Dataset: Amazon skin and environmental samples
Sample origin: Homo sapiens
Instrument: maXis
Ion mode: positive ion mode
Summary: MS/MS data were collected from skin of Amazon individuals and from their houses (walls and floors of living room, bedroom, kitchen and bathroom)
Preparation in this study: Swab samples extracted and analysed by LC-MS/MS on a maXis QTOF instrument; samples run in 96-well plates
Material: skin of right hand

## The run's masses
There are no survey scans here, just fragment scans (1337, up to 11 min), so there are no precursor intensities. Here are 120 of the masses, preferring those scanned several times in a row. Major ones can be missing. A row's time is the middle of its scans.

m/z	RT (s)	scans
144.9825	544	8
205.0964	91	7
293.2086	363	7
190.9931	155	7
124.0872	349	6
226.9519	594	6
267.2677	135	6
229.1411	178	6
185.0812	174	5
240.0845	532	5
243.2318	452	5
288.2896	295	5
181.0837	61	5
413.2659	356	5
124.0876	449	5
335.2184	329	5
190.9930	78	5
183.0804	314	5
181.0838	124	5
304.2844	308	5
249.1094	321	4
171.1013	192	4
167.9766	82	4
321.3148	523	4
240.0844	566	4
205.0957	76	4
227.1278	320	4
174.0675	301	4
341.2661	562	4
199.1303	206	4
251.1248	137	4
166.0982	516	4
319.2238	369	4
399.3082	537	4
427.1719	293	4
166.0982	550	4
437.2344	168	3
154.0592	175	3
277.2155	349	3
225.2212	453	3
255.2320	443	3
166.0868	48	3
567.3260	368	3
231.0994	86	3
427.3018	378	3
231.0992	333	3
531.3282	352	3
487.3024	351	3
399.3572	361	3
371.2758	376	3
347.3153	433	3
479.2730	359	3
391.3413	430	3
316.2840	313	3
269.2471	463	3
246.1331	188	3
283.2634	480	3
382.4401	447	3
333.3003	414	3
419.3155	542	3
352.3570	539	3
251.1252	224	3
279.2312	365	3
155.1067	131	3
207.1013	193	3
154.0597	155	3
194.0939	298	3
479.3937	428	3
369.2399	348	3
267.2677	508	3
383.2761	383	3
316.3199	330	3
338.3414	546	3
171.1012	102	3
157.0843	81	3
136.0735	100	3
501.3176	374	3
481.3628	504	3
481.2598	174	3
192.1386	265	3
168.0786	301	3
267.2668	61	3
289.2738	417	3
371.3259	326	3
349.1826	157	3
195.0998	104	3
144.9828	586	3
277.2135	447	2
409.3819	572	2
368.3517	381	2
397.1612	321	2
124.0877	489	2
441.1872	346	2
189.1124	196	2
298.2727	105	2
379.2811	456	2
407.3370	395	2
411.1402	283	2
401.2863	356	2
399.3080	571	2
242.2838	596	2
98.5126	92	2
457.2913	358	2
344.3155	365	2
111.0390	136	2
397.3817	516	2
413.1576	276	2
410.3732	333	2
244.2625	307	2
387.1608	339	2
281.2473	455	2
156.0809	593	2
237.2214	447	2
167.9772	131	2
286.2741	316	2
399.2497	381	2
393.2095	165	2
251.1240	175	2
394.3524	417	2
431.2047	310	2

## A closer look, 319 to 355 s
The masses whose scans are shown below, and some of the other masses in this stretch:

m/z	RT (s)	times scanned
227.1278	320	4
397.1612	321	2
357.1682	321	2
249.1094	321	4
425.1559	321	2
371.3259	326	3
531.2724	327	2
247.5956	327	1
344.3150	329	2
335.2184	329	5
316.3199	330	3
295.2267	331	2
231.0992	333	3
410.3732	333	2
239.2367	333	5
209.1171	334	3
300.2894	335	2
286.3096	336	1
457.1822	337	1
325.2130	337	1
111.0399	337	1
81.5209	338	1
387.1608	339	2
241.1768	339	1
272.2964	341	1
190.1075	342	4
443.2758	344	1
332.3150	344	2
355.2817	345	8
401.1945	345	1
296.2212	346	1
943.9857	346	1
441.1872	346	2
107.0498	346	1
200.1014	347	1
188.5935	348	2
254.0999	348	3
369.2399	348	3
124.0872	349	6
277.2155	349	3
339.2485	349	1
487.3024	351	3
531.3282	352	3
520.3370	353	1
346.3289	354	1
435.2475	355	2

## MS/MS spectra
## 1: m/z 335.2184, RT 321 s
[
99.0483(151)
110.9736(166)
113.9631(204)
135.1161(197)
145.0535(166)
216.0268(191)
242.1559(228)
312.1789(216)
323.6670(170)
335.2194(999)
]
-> Ion formula probably C18H32NaO4+. A better scan would help confirm this. Much of the strong signal is not assigned to this ion.

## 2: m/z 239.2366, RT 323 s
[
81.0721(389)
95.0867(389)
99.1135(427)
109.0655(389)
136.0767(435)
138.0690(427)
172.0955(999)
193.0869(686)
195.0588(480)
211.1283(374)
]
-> Ion formula probably C16H31O+. A better scan would help confirm this. Much of the strong signal is not assigned to this ion.

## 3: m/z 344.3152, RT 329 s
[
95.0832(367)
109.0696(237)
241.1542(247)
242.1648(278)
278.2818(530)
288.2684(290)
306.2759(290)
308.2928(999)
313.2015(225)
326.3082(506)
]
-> The ion is C20H42NO3+. Much of the strong signal is not assigned to this ion.

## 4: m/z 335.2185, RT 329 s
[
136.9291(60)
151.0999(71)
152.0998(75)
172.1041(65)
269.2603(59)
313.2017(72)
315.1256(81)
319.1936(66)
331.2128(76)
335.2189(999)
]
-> Ion formula probably C18H32NaO4+. A better scan would help confirm this.

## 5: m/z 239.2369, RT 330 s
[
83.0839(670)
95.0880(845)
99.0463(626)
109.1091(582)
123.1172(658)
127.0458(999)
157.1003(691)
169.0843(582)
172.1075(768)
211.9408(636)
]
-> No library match. Formula: undetermined. By mass alone: 123.1172 C9H15+.

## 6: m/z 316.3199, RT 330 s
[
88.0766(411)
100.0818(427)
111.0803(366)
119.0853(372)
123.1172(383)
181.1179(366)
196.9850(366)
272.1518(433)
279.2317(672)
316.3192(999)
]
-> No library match. Formula: undetermined. By mass alone: 88.0766 C4H10NO+.

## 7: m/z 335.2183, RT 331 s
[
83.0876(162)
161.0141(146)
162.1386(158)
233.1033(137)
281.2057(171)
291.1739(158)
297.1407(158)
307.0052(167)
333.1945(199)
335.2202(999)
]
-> Ion formula probably C18H32NaO4+. A better scan would help confirm this. Much of the strong signal is not assigned to this ion.

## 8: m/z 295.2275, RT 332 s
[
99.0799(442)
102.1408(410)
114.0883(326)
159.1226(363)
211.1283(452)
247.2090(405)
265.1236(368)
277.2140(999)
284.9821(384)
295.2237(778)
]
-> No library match. Formula: undetermined.

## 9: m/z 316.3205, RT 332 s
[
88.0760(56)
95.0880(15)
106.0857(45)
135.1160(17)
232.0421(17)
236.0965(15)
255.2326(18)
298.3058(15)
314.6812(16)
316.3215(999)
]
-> Ion formula probably C19H42NO2+.

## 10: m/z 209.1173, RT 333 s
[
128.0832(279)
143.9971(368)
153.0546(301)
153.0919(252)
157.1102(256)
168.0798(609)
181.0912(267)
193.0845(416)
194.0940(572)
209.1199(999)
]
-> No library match. Formula: undetermined. Precursor loses C4H8 to 153.0546. By mass alone: 153.0919 C9H13O2+.

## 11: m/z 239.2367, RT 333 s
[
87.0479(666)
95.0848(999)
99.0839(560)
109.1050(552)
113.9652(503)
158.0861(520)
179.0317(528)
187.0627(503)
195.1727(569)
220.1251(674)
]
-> Ion formula probably C16H31O+. Much of the strong signal is not assigned to this ion.

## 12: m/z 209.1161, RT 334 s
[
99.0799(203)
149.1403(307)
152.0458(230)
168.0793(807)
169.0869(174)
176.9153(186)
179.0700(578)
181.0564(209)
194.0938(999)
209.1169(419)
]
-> Ion formula probably C12H17O3+. A better scan would help confirm this.

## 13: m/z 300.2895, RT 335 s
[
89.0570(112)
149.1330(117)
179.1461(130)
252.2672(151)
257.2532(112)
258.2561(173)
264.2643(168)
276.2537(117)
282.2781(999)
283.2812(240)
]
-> The ion is C18H38NO2+.

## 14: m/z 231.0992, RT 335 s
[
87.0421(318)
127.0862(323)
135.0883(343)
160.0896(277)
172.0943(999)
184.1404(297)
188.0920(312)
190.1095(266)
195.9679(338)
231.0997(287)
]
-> The ion is C12H16NaO3+. Another ion of the same compound would help confirm this. Much of the strong signal is not assigned to this ion.

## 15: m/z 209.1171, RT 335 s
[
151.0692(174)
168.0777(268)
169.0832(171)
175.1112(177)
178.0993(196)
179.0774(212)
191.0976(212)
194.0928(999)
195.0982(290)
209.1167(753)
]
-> Ion C12H17O3+, likely [M+H]+ of C12H16O3; structure open.

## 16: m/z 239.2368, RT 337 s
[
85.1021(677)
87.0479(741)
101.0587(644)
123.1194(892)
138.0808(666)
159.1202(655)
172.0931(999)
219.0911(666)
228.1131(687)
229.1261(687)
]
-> Ion formula probably C16H31O+. Much of the strong signal is not assigned to this ion.

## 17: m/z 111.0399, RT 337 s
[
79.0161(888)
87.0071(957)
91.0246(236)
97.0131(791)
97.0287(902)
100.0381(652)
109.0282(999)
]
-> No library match. Formula: undetermined.

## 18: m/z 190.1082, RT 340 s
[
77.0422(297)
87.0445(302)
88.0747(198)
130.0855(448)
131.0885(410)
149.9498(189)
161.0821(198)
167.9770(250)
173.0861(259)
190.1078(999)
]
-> Ion formula probably C8H16NO4+.

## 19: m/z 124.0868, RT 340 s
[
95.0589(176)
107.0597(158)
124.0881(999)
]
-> Ion formula probably C6H10N3+. A better scan would help confirm this.

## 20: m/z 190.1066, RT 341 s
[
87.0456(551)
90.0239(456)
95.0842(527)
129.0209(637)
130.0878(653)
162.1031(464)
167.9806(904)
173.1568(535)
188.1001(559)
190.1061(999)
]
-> Ion formula probably C8H16NO4+. A better scan would help confirm this. Much of the strong signal is not assigned to this ion.

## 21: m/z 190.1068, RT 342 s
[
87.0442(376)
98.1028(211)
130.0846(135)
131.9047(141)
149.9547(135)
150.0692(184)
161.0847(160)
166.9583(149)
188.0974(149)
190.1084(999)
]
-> Ion formula probably C8H16NO4+. A better scan would help confirm this.

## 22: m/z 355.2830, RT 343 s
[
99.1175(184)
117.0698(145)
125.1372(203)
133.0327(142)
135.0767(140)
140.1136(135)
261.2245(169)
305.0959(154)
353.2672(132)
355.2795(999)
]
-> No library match. Formula: undetermined. By mass alone: 117.0698 C9H9+, 99.1175 C7H15+.

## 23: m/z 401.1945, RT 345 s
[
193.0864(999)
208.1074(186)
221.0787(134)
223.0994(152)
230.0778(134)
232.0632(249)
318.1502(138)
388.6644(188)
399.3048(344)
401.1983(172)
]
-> Ion formula probably C23H29O6+. A better scan would help confirm this.

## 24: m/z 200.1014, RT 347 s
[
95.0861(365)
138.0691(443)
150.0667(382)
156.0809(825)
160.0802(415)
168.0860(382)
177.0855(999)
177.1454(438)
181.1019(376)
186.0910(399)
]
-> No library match. Formula: undetermined.

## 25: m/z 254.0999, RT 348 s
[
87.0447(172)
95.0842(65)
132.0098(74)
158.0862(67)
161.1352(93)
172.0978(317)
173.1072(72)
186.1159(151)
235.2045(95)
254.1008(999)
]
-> Ion formula probably C10H17NNaO5+.

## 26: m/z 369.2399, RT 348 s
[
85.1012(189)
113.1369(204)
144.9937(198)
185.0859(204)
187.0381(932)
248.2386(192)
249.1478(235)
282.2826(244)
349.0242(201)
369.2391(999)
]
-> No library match. Formula: undetermined. By mass alone: 85.1012 C6H13+.

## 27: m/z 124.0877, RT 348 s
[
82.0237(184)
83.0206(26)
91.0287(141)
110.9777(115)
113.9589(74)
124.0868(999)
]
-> Ion formula probably C6H10N3+. A better scan would help confirm this.

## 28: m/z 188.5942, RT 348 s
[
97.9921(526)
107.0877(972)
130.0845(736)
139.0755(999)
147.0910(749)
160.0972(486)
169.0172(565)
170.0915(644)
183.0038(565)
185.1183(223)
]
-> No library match. Formula: undetermined.

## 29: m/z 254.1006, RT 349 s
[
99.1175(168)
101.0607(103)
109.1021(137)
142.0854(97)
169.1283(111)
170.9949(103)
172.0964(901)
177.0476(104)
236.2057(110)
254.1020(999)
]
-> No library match. Formula: undetermined. By mass alone: 101.0607 C5H9O2+, 99.1175 C7H15+.

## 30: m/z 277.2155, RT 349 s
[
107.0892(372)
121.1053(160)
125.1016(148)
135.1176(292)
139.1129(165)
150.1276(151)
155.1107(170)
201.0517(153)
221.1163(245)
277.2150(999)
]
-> The ion is C18H29O2+. A better scan would help confirm this. Much of the strong signal is not assigned to this ion.

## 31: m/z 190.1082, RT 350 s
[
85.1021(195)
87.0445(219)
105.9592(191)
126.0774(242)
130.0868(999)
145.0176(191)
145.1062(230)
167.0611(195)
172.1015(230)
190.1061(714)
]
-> Ion formula probably C8H16NO4+.

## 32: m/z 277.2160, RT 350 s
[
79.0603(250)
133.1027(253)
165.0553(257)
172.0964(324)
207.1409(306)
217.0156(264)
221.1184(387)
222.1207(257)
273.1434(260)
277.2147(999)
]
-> Ion formula probably C18H29O2+. Much of the strong signal is not assigned to this ion.

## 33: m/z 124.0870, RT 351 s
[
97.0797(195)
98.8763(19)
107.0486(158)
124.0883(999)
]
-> Ion C6H10N3+, likely [M+H]+ of C6H9N3; structure open.

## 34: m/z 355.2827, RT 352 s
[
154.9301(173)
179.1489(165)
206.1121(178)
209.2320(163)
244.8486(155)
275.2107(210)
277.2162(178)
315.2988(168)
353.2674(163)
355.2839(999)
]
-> Ion formula probably C21H39O4+. A better scan would help confirm this. Much of the strong signal is not assigned to this ion.

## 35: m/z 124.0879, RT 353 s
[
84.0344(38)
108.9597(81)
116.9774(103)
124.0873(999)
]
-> Ion formula probably C6H10N3+. A better scan would help confirm this.

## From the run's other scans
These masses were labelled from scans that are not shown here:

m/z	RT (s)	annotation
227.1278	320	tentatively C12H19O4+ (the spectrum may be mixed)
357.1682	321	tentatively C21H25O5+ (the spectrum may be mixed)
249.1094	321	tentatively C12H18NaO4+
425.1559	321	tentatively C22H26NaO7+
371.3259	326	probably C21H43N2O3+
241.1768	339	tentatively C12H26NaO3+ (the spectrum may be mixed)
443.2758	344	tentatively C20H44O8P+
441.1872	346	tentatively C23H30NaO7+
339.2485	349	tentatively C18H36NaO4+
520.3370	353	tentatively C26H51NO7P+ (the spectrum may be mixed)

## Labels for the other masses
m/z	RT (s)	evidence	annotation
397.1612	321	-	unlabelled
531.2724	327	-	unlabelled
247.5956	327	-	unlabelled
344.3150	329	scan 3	probably C20H42NO3+ (the spectrum may be mixed)
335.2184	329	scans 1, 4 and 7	tentatively C18H32NaO4+ (the spectrum may be mixed)
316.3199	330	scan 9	tentatively C19H42NO2+
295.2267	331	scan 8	unlabelled
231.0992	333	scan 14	probably C12H16NaO3+ (the spectrum may be mixed)
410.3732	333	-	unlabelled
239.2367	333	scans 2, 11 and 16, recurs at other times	tentatively C16H31O+ (the spectrum may be mixed) (perhaps background, or a peak's tail)
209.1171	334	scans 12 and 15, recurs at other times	probably C12H16O3 [M+H]+ (perhaps background, or a peak's tail)
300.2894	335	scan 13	C18H38NO2+
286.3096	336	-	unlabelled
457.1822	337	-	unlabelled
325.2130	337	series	likely an ethoxylated polymer, in a series with steps of C2H4O
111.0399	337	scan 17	unlabelled
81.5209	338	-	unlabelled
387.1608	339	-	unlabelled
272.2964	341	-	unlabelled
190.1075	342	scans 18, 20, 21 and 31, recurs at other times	tentatively C8H16NO4+ (perhaps background, or a peak's tail)
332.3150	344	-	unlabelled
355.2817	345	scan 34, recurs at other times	tentatively C21H39O4+ (the spectrum may be mixed) (perhaps background, or a peak's tail)
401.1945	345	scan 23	tentatively C23H29O6+
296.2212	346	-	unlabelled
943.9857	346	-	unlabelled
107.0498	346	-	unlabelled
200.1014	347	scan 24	unlabelled
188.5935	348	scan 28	unlabelled
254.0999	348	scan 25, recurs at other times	tentatively C10H17NNaO5+ (perhaps background, or a peak's tail)
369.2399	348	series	likely an ethoxylated polymer, in a series with steps of C2H4O
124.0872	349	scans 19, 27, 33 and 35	probably C6H9N3 [M+H]+
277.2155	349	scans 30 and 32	probably C18H29O2+ (the spectrum may be mixed)
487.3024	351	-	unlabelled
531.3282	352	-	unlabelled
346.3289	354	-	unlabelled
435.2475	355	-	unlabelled